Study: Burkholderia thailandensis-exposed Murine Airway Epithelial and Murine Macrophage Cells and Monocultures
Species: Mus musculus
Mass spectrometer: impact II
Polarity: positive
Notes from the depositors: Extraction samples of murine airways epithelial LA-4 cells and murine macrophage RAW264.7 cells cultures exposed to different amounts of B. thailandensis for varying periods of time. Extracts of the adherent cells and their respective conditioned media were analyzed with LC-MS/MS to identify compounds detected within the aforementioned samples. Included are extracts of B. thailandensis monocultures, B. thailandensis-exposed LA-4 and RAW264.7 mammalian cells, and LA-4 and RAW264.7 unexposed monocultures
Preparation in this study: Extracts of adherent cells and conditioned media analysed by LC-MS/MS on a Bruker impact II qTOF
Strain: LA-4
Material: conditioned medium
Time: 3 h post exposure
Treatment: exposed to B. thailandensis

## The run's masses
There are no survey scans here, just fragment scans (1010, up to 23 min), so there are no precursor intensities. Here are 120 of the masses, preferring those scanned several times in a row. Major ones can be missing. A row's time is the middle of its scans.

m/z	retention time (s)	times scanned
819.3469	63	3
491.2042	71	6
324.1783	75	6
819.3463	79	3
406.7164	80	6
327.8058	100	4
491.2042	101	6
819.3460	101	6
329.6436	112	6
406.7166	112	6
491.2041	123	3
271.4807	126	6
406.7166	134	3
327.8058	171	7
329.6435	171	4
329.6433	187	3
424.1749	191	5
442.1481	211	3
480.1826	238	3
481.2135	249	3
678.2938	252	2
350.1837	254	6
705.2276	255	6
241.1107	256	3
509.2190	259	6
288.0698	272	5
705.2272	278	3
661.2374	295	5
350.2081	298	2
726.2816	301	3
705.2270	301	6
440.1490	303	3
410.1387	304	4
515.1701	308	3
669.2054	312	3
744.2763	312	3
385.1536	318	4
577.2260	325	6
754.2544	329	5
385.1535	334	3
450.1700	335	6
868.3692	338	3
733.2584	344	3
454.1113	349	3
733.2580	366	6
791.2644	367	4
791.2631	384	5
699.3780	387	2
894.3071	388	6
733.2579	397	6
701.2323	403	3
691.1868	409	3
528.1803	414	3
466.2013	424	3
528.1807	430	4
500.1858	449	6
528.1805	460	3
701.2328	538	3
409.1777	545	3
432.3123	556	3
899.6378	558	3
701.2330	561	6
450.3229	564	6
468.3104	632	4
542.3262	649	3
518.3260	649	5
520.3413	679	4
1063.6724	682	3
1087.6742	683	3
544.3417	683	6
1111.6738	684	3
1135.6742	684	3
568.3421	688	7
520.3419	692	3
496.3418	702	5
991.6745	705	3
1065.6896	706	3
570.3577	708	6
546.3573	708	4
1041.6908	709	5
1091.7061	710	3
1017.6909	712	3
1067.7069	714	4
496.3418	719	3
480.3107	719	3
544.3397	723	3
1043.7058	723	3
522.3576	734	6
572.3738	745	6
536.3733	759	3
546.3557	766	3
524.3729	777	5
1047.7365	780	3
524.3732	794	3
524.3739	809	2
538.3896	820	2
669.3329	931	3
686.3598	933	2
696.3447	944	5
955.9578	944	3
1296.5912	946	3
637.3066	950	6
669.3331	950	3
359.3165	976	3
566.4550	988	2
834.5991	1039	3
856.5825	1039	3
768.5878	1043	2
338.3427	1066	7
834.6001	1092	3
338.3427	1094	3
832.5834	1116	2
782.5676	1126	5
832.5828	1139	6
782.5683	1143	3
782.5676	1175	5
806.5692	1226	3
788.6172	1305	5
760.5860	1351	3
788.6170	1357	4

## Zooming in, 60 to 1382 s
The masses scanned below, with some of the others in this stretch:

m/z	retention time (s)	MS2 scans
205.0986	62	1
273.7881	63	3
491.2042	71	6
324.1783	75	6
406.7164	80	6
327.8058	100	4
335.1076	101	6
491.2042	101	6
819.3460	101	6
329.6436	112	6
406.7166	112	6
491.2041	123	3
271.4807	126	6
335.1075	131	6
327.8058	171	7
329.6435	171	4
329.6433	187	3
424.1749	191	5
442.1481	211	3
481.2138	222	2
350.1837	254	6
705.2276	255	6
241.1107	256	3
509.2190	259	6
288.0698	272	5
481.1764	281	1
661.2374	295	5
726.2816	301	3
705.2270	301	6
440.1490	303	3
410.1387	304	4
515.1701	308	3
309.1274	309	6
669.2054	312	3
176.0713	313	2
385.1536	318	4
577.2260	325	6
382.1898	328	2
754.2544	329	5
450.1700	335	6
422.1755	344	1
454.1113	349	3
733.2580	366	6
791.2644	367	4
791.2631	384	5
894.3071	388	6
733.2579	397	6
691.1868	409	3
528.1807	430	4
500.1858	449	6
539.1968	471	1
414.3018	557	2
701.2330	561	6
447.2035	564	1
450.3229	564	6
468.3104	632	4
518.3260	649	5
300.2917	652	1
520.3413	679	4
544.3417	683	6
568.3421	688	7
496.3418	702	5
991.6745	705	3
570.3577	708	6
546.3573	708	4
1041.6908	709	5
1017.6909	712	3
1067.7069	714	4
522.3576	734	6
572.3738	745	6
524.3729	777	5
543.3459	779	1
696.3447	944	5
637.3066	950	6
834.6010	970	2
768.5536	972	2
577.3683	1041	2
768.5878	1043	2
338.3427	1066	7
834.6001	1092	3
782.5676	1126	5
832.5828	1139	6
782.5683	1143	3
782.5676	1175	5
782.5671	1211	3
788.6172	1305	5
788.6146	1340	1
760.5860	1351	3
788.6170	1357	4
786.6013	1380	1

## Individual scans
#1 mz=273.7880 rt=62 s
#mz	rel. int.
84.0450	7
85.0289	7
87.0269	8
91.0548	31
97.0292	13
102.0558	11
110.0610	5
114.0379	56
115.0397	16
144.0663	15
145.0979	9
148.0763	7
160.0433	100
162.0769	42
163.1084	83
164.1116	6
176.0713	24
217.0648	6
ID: No annotation.

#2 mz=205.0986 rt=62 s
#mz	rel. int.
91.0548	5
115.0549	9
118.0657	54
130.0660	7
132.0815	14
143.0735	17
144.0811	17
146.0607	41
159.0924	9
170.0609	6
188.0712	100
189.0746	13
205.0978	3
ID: Putatively Tryptophan (C11H12N2O2, [M+H]+): NC(Cc1c[nH]c2ccccc12)C(=O)O. (Indoles and derivatives).
Fragment ions: 91.0548 C7H7+ | 115.0549 C9H7+ (loss of C2H6N2O2) | 118.0657 C8H8N+ (*c1c[nH]c2ccccc12) | 130.0660 C9H8N+ indolylmethyl (quinolinium) | 132.0815 C9H10N+ (*Cc1c[nH]c2ccccc12) | 143.0735 C10H9N+• | 144.0811 C10H10N+ (loss of CH3NO2) | 146.0607 C9H8NO+ (loss of C2H5NO) | 159.0924 C10H11N2+ tryptophan immonium | 170.0609 C11H8NO+ (loss of H2O + NH3) | 188.0712 C11H10NO2+ (loss of NH3) | 205.0978 precursor

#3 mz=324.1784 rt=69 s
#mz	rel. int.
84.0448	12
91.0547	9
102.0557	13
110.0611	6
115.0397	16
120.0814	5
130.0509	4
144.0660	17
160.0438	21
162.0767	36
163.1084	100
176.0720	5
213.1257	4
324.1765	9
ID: C12H26N3O7+; most likely C12H25N3O7 as [M+H]+. No structure assigned. Class: Organooxygen compounds.
Fragment ions: 84.0448 C4H6NO+ | 91.0547 C7H7+ | 102.0557 C4H8NO2+ | 110.0611 C6H8NO+ | 115.0397 C5H7O3+ | 120.0814 C8H10N+ | 130.0509 C5H8NO3+ | 144.0660 C6H10NO3+ | 162.0767 C6H12NO4+ | 163.1084 C6H15N2O3+ | 176.0720 C10H10NO2+ | 213.1257 C10H17N2O3+ | 324.1765 precursor
Chance of each structure for C12H25N3O7 [M+H]+: 0.27 4-O-(6-Amino-6-deoxy-glucopyranosyl)-2-deoxy-streptamine, NCC1OC(OC2C(N)CC(N)C(O)C2O)C(O)C(O)C1O | 0.21 Paromamine, NC1CC(N)C(OC2OC(CO)C(O)C(O)C2N)C(O)C1O | 0.10 Tobramycin, fragment AB or degraded, NC1CC(N)C(OC2OC(CO)C(O)C(N)C2O)C(O)C1O | 0.42 something else

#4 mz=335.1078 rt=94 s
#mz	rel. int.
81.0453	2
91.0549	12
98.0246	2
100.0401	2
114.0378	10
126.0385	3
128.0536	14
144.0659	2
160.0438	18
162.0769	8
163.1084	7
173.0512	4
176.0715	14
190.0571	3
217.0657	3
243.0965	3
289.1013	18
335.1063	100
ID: Formula C16H18N2O4S, ion [M+H]+. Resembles Penicillin G (CC1(C)SC2C(NC(=O)Cc3ccccc3)C(=O)N2C1C(=O)O) but not peak for peak; possibly an isomer. Class: Carboxylic acids and derivatives.
Fragment ions: 81.0453 C4H5N2+ | 91.0549 C7H7+ | 114.0378 C5H8NS+ | 128.0536 C6H10NS+ | 160.0438 C6H10NO2S+ | 176.0715 C10H10NO2+ | 289.1013 C15H17N2O2S+ (loss of CH2O2) | 335.1063 precursor

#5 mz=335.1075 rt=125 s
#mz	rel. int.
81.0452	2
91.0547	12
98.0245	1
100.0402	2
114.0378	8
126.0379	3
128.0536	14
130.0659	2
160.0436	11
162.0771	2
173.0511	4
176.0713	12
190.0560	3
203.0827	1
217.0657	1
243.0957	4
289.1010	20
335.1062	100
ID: C16H18N2O4S, [M+H]+: Penicillin G or an isomer (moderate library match). CC1(C)SC2C(NC(=O)Cc3ccccc3)C(=O)N2C1C(=O)O. (Organic acids and derivatives / Carboxylic acids and derivatives).
Fragment ions: 81.0452 C4H5N2+ | 91.0547 C7H7+ | 114.0378 C5H8NS+ | 128.0536 C6H10NS+ | 160.0436 C6H10NO2S+ | 176.0713 C10H10NO2+ | 289.1010 C15H17N2O2S+ (loss of CH2O2) | 335.1062 precursor

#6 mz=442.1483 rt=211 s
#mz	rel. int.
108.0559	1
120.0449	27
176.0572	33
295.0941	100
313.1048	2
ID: [M+H]+ of C19H19N7O6: folic acid, Nc1nc(=O)c2nc(CNc3ccc(C(=O)NC(CCC(=O)O)C(=O)O)cc3)cnc2[nH]1. Class: Carboxylic acids and derivatives.
Fragment ions: 120.0449 C7H6NO+ | 295.0941 C13H15N2O6+
Chance of each structure for C19H19N7O6 [M+H]+: 0.98 folic acid, Nc1nc(=O)c2nc(CNc3ccc(C(=O)NC(CCC(=O)O)C(=O)O)cc3)cnc2[nH]1 | 0.02 something else

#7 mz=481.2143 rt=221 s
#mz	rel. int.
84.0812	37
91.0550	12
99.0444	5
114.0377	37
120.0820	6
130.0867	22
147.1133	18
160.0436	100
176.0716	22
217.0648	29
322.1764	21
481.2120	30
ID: Tentatively penicilloyl polylysine, CC1(C)SC(C(NC(=O)Cc2ccccc2)C(=O)NCCCCC(N)C(=O)O)NC1C(=O)O (C22H32N4O6S, [M+H]+). Class: Carboxylic acids and derivatives.
Fragment ions: 84.0812 C5H10N+ | 91.0550 C7H7+ | 99.0444 C5H7O2+ | 114.0377 C5H8NS+ | 120.0820 C8H10N+ | 130.0867 C6H12NO2+ | 147.1133 C6H15N2O2+ | 160.0436 C6H10NO2S+ | 176.0716 C10H10NO2+ | 481.2120 precursor
Chance of each structure for C22H32N4O6S [M+H]+: 0.61 penicilloyl polylysine, CC1(C)SC(C(NC(=O)Cc2ccccc2)C(=O)NCCCCC(N)C(=O)O)NC1C(=O)O | 0.39 something else

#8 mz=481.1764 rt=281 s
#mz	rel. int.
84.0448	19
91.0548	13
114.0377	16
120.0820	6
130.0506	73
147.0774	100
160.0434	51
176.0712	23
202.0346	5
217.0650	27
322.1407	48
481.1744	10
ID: C21H29N4O7S+; most likely C21H28N4O7S as [M+H]+. No structure assigned. Class: Carboxylic acids and derivatives.
Fragment ions: 84.0448 C4H6NO+ | 91.0548 C7H7+ | 114.0377 C5H8NS+ | 120.0820 C8H10N+ | 130.0506 C5H8NO3+ | 147.0774 C5H11N2O3+ | 160.0434 C6H10NO2S+ | 176.0712 C10H10NO2+ | 217.0650 C8H13N2O3S+ | 481.1744 precursor
Chance of each structure for C21H28N4O7S [M+H]+: 0.19 CC1(C)SC(C(NC(=O)Cc2ccccc2)C(=O)NC(CCC(N)=O)C(=O)O)NC1C(=O)O (in silico) | 0.81 something else

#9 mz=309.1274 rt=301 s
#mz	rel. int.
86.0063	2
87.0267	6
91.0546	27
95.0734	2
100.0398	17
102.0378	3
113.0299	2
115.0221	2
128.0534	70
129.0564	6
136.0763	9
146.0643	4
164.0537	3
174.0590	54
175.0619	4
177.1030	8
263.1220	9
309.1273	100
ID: Ion formula C15H21N2O3S+; adduct and structure open. Class: Carboxylic acids and derivatives.
Fragment ions: 87.0267 C4H7S+ | 91.0546 C7H7+ | 100.0398 C4H6NO2+ | 102.0378 C4H8NS+ | 128.0534 C6H10NS+ | 136.0763 C8H10NO+ | 146.0643 C6H12NOS+ | 164.0537 C9H10NS+ | 174.0590 C7H12NO2S+ | 177.1030 C10H13N2O+ | 263.1220 C14H19N2OS+ (loss of CH2O2) | 309.1273 precursor

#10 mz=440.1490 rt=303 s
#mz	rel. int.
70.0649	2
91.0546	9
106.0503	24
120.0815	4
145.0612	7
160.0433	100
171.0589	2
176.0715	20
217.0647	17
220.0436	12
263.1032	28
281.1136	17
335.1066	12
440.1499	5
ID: Best ion formula, uncertain: C19H26N3O7S+. Class: Carboxylic acids and derivatives.
Fragment ions: 91.0546 C7H7+ | 106.0503 C3H8NO3+ | 145.0612 C5H9N2O3+ | 160.0433 C6H10NO2S+ | 176.0715 C10H10NO2+ | 220.0436 C11H10NO2S+ | 263.1032 C13H15N2O4+ | 335.1066 C16H19N2O4S+ | 440.1499 precursor
Chance of each structure for C19H25N3O7S [M+H]+: 0.11 CC1(C)SC(C(NC(=O)Cc2ccccc2)C(=O)NC(CO)C(=O)O)NC1C(=O)O (in silico) | 0.05 CC1(C)SC(C(N=C(O)Cc2ccccc2)C(=O)OCC(N)C(=O)O)NC1C(=O)O | 0.84 something else

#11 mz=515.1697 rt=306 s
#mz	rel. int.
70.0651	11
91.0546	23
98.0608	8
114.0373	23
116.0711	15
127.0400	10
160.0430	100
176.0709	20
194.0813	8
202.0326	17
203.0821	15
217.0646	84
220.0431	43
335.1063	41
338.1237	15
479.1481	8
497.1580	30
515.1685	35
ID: Ion C20H30F3N2O8S+; neutral C20H29F3N2O8S, RDBE 6; structure open.
Fragment ions: 70.0651 C4H8N+ | 91.0546 C7H7+ | 98.0608 C5H8NO+ | 116.0711 C5H10NO2+ | 176.0709 C10H10NO2+ | 194.0813 C8H14F2NS+ | 203.0821 C11H11N2O2+ | 335.1063 C14H18F3N2O2S+ | 479.1481 C20H26F3N2O6S+ (loss of 2 H2O) | 497.1580 C20H28F3N2O7S+ (loss of H2O) | 515.1685 precursor

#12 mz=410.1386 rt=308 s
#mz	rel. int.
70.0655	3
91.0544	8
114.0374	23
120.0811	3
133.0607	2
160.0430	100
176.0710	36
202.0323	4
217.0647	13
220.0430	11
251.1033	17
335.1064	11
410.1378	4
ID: C18H24N3O6S+; most likely C18H23N3O6S as [M+H]+. No structure assigned. Class: Carboxylic acids and derivatives.
Fragment ions: 91.0544 C7H7+ | 114.0374 C5H8NS+ | 160.0430 C6H10NO2S+ | 176.0710 C10H10NO2+ | 220.0430 C11H10NO2S+ | 251.1033 C12H15N2O4+ | 410.1378 precursor
Chance of each structure for C18H23N3O6S [M+H]+: 0.22 CC1(C)SC(C(NC(=O)Cc2ccccc2)C(=O)NCC(=O)O)NC1C(=O)O (in silico) | 0.78 something else

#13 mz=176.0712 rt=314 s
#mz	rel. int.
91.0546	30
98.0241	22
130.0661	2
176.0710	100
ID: Ion formula C10H10NO2+; adduct and structure open. May be an in-source fragment.
Fragment ions: 91.0546 C7H7+ (loss of C3H3NO2) | 98.0241 C4H4NO2+ (loss of C6H6) | 130.0661 C9H8N+ (loss of CH2O2) | 176.0710 precursor

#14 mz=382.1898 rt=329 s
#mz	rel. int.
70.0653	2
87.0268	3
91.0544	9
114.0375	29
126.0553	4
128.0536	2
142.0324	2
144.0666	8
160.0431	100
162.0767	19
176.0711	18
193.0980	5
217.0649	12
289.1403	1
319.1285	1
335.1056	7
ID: Ranked ion formulas (unconfirmed): C16H32NO7S+ 0.13. By mass alone: 144.0666 C6H10NO3+, 91.0544 C7H7+.

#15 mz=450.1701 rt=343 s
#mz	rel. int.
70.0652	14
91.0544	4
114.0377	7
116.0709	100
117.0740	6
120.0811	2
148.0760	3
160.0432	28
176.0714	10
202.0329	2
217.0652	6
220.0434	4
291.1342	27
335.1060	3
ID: C21H28N3O6S+; most likely C21H27N3O6S as [M+H]+. No structure assigned. Class: Carboxylic acids and derivatives.
Fragment ions: 70.0652 C4H8N+ | 91.0544 C7H7+ | 114.0377 C5H8NS+ | 116.0709 C5H10NO2+ | 160.0432 C6H10NO2S+ | 176.0714 C10H10NO2+ | 220.0434 C11H10NO2S+
Chance of each structure for C21H27N3O6S [M+H]+: 0.23 CC1(C)SC(C(NC(=O)Cc2ccccc2)C(=O)N2CCCC2C(=O)O)NC1C(=O)O (in silico) | 0.77 something else

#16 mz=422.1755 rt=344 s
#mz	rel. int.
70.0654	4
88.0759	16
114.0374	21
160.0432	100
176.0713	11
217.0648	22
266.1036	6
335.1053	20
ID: Ranked ion formulas (unconfirmed): C20H28N3O5S+ 0.42. By mass alone: 88.0759 C4H10NO+.

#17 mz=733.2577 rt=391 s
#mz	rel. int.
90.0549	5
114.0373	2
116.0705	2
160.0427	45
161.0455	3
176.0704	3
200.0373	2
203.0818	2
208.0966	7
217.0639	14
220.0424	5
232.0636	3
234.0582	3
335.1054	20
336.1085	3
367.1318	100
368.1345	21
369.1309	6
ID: Ion formula C34H45N4O10S2+; adduct and structure open. Class: Carboxylic acids and derivatives.
Fragment ions: 90.0549 C3H8NO2+

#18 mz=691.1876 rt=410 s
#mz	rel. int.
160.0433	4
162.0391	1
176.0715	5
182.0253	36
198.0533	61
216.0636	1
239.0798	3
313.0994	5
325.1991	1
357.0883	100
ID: Ion formula C32H36N4NaO8S2+; adduct and structure open. Class: Peptidomimetics.
Fragment ions: 160.0433 C6H10NO2S+ | 176.0715 C10H10NO2+ | 198.0533 C10H9NNaO2+

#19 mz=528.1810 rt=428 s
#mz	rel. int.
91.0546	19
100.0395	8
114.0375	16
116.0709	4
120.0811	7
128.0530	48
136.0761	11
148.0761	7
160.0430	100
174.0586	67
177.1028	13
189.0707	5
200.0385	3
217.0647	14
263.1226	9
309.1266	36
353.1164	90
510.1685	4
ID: C26H30N3O7S+; most likely C26H29N3O7S as [M+H]+. No structure assigned. Class: Peptidomimetics.
Fragment ions: 91.0546 C7H7+ | 100.0395 C4H6NO2+ | 114.0375 C5H8NS+ | 116.0709 C5H10NO2+ | 120.0811 C8H10N+ | 128.0530 C6H10NS+ | 136.0761 C8H10NO+ | 148.0761 C9H10NO+ | 160.0430 C6H10NO2S+ | 174.0586 C7H12NO2S+ | 177.1028 C10H13N2O+ | 263.1226 C14H19N2OS+ | 309.1266 C18H17N2O3+ | 353.1164 C19H17N2O5+
Chance of each structure for C26H29N3O7S [M+H]+: 0.19 CC1(C)SC(C(NC(=O)Cc2ccccc2)C(=O)O)N(C(=O)CNC(=O)Cc2ccccc2)C1C(=O)O | 0.81 something else

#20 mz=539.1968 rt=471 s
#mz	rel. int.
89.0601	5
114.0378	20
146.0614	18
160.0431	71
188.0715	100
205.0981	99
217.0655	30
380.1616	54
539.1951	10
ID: C27H31N4O6S+; most likely C27H30N4O6S as [M+H]+. No structure assigned. Class: Carboxylic acids and derivatives.
Fragment ions: 114.0378 C5H8NS+ | 146.0614 C9H8NO+ | 160.0431 C6H10NO2S+ | 188.0715 C11H10NO2+ | 205.0981 C11H13N2O2+ | 380.1616 C21H22N3O4+ | 539.1951 precursor
Chance of each structure for C27H30N4O6S [M+H]+: 0.22 CC1(C)SC(C(NC(=O)Cc2ccccc2)C(=O)NC(Cc2c[nH]c3ccccc23)C(=O)O)NC1C(=O)O (in silico) | 0.78 something else

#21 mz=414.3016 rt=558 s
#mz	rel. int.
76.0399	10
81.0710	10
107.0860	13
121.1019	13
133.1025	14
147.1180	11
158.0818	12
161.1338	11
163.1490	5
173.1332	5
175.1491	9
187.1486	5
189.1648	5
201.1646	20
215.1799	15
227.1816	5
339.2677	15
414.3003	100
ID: By mass alone: 173.1332 C13H17+, 163.1490 C12H19+, 161.1338 C12H17+, 147.1180 C11H15+, 133.1025 C10H13+, 121.1019 C9H13+, 107.0860 C8H11+, 81.0710 C6H9+, 76.0399 C2H6NO2+.

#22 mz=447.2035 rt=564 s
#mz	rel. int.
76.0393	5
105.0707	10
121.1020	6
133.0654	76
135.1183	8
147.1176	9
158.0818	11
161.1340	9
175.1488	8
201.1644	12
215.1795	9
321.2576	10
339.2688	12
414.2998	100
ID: Best ion formula, uncertain: C24H31O8+. Some main peaks are unassigned, so the spectrum may be mixed.

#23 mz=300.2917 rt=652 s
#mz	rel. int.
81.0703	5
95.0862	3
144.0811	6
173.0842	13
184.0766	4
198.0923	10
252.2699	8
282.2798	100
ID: Tentatively the lipid SPB 18:1;O2 (C18H37NO2, [M+H]+).
Fragment ions: 81.0703 C6H9+ | 252.2699 C17H34N+ (loss of CH4O2) | 282.2798 C18H36NO+ (loss of H2O)

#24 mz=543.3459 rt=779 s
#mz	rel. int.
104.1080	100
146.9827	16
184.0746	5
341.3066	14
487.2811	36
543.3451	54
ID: Ranked ion formulas (unconfirmed): C31H47N2O6+ 0.09. By mass alone: 104.1080 C5H14NO+. Possible markers: 104.1080 (choline).

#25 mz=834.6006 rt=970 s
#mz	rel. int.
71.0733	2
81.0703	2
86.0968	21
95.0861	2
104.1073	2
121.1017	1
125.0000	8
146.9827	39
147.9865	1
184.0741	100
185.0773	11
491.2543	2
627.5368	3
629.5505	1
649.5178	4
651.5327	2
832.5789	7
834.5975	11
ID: [M+H]+ of PC 40:6, C48H84NO8P.
Fragment ions: 86.0968 C5H12N+ | 125.0000 C2H6O4P+ | 184.0741 C5H15NO4P+ | 649.5178 C36H74O7P+ | 834.5975 precursor

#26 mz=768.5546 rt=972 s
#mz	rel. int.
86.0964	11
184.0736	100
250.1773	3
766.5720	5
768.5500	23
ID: C43H79NO8P+; most likely C43H78NO8P as [M+H]+. No structure assigned. Class: Glycerophospholipids.
Fragment ions: 86.0964 C5H12N+ | 184.0736 C5H15NO4P+ | 768.5500 precursor

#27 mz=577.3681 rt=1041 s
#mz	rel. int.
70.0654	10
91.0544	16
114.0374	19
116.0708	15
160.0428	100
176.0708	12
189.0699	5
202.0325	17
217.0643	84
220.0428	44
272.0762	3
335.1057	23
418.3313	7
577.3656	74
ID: By mass alone: 116.0708 C5H10NO2+, 91.0544 C7H7+, 70.0654 C4H8N+. Possible markers: 91.0544 (benzyl or tropylium).

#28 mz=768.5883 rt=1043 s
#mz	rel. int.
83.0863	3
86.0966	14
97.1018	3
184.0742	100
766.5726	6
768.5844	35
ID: Lipid: PC O-36:4 (C44H82NO7P, [M+H]+).
Fragment ions: 86.0966 C5H12N+ | 184.0742 C5H15NO4P+

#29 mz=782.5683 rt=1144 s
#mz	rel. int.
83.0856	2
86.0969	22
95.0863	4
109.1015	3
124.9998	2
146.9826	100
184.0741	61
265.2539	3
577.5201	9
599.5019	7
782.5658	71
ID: Tentative: PC 34:1 (C42H82NO8P, [M+Na]+). (phosphatidylcholine).
Fragment ions: 83.0856 C6H11+ | 86.0969 C5H12N+ | 95.0863 C7H11+ | 109.1015 C8H13+ | 146.9826 C2H5NaO4P+ | 265.2539 C18H33O+ | 782.5658 precursor

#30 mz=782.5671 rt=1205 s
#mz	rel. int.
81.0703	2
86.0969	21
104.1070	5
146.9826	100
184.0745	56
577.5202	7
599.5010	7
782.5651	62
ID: [M+Na]+ of C42H82NO8P. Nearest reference: PC 34:1; the fit is partial. Class: phosphatidylcholine.
Fragment ions: 81.0703 C6H9+ | 86.0969 C5H12N+ | 146.9826 C2H5NaO4P+ | 782.5651 precursor

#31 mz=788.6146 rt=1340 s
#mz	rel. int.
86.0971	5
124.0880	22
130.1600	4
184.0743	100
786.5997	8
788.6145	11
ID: Level 3: PC 36:1 | C44H86NO8P | [M+H]+.
Fragment ions: 86.0971 C5H12N+ | 184.0743 C5H15NO4P+ | 788.6145 precursor

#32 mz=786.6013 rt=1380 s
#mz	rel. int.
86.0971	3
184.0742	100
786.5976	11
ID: Ion formula C44H85NO8P+; adduct and structure open. Class: Glycerophospholipids.
Fragment ions: 184.0742 C5H15NO4P+ | 786.5976 precursor

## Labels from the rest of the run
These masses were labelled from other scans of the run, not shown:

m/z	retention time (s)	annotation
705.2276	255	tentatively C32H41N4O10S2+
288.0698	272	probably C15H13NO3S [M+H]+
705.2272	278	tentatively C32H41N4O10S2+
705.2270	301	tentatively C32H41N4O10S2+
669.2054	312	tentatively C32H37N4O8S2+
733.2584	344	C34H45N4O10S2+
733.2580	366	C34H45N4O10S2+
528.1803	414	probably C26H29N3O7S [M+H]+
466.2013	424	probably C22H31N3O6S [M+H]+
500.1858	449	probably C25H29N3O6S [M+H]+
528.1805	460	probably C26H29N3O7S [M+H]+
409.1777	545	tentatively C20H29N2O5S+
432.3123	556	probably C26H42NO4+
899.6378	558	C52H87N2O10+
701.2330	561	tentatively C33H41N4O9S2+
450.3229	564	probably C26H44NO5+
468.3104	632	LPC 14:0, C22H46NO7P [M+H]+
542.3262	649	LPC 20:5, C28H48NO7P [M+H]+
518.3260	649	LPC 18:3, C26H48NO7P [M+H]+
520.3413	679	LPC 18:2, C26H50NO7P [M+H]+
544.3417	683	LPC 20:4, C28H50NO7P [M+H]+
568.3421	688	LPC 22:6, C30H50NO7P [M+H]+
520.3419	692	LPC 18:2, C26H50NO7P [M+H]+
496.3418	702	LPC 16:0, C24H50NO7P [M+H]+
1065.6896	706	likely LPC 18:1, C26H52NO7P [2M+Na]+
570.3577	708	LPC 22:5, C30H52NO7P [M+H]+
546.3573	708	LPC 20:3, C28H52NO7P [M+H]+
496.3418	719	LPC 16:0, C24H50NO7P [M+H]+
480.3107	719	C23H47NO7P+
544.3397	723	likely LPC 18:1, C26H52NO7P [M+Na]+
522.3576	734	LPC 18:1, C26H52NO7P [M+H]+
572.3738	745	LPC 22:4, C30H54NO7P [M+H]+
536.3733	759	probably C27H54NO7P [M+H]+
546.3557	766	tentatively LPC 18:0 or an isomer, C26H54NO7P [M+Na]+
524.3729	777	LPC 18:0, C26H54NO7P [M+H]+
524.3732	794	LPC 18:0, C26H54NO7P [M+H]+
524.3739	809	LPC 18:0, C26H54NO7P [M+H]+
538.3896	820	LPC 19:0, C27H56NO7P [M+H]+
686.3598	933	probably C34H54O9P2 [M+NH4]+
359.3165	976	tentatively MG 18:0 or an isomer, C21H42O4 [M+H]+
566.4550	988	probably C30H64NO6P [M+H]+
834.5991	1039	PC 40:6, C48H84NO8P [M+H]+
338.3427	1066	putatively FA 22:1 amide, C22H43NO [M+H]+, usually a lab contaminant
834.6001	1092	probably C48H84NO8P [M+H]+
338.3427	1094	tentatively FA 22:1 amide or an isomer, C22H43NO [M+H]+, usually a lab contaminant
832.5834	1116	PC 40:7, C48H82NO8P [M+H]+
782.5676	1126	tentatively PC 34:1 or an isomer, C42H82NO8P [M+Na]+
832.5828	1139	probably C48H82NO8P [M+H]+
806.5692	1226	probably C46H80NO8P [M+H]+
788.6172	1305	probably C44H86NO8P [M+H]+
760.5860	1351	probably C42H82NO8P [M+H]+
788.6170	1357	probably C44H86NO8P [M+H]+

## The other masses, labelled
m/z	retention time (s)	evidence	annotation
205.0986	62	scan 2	putatively Tryptophan, C11H12N2O2 [M+H]+
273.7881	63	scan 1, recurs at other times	no label (perhaps background, or a peak's tail)
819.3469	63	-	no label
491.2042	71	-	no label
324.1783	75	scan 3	probably C12H25N3O7 [M+H]+
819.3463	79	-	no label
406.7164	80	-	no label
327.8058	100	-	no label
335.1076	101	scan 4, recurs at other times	tentatively Penicillin G or an isomer, C16H18N2O4S [M+H]+ (perhaps background, or a peak's tail)
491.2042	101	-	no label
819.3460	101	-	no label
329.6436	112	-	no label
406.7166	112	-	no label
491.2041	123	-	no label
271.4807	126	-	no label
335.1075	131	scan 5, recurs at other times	tentatively Penicillin G or an isomer, C16H18N2O4S [M+H]+ (perhaps background, or a peak's tail)
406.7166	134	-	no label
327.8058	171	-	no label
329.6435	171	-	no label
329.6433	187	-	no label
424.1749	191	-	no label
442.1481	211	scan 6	folic acid, C19H19N7O6 [M+H]+
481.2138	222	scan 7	tentatively penicilloyl polylysine, C22H32N4O6S [M+H]+
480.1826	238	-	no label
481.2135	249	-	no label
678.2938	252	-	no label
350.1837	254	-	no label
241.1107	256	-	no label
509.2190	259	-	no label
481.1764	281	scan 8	probably C21H28N4O7S [M+H]+
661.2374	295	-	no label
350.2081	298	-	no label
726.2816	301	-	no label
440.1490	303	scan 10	tentatively C19H26N3O7S+
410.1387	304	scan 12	probably C18H23N3O6S [M+H]+
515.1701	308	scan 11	C20H30F3N2O8S+
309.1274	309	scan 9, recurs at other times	C15H21N2O3S+ (perhaps background, or a peak's tail)
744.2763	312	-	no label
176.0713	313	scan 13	C10H10NO2+
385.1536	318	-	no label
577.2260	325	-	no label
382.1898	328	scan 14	no label
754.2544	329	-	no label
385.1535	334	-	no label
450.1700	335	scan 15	probably C21H27N3O6S [M+H]+
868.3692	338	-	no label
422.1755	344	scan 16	no label
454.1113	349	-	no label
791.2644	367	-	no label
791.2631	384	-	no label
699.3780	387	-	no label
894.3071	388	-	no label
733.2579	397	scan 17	C34H45N4O10S2+
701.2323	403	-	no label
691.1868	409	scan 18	C32H36N4NaO8S2+
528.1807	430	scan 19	probably C26H29N3O7S [M+H]+
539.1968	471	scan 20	probably C27H30N4O6S [M+H]+
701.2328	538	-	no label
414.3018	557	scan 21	no label
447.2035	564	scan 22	tentatively C24H31O8+ (the spectrum may be mixed)
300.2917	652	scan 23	tentatively SPB 18:1;O2, C18H37NO2 [M+H]+
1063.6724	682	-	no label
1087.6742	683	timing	probably [2M+H]+ of the molecule that gives 544.3417 (LPC 20:4)
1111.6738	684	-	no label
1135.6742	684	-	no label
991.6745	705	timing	probably [2M+H]+ of the molecule that gives 496.3418 (LPC 16:0)
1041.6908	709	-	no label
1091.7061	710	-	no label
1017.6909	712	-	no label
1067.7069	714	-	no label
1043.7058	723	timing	probably [2M+H]+ of the molecule that gives 544.3397 (likely LPC 18:1)
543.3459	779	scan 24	no label
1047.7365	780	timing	probably [2M+H]+ of the molecule that gives 524.3729 (LPC 18:0)
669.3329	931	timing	probably [M+H]+ of the molecule that gives 686.3598 (C34H54O9P2)
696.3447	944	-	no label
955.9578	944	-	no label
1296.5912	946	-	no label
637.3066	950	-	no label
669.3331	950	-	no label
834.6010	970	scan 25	PC 40:6, C48H84NO8P [M+H]+
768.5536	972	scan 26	probably C43H78NO8P [M+H]+
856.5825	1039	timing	probably [M+Na]+ of the molecule that gives 834.5991 (PC 40:6)
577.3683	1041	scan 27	no label
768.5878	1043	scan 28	PC O-36:4, C44H82NO7P [M+H]+
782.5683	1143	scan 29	tentatively PC 34:1 or an isomer, C42H82NO8P [M+Na]+
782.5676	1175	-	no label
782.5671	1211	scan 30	tentatively PC 34:1 or an isomer, C42H82NO8P [M+Na]+
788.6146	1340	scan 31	PC 36:1, C44H86NO8P [M+H]+
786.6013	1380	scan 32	C44H85NO8P+

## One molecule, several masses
- At 683 s, 2 masses probably come from one molecule, LPC 20:4 (C28H50NO7P): 544.3417 [M+H]+ and 1087.6742 [2M+H]+.
- At 702 s, 2 masses probably come from one molecule, LPC 16:0 (C24H50NO7P): 496.3418 [M+H]+ and 991.6745 [2M+H]+.
- At 723 s, 2 masses probably come from one molecule, likely LPC 18:1 (C26H52NO7P): 544.3397 [M+Na]+ and 1043.7058 [2M+H]+.
- At 777 s, 2 masses probably come from one molecule, LPC 18:0 (C26H54NO7P): 524.3729 [M+H]+ and 1047.7365 [2M+H]+.
- At 933 s, 2 masses probably come from one molecule, C34H54O9P2: 686.3598 [M+NH4]+ and 669.3329 [M+H]+.
- At 1039 s, 2 masses probably come from one molecule, PC 40:6 (C48H84NO8P): 834.5991 [M+H]+ and 856.5825 [M+Na]+.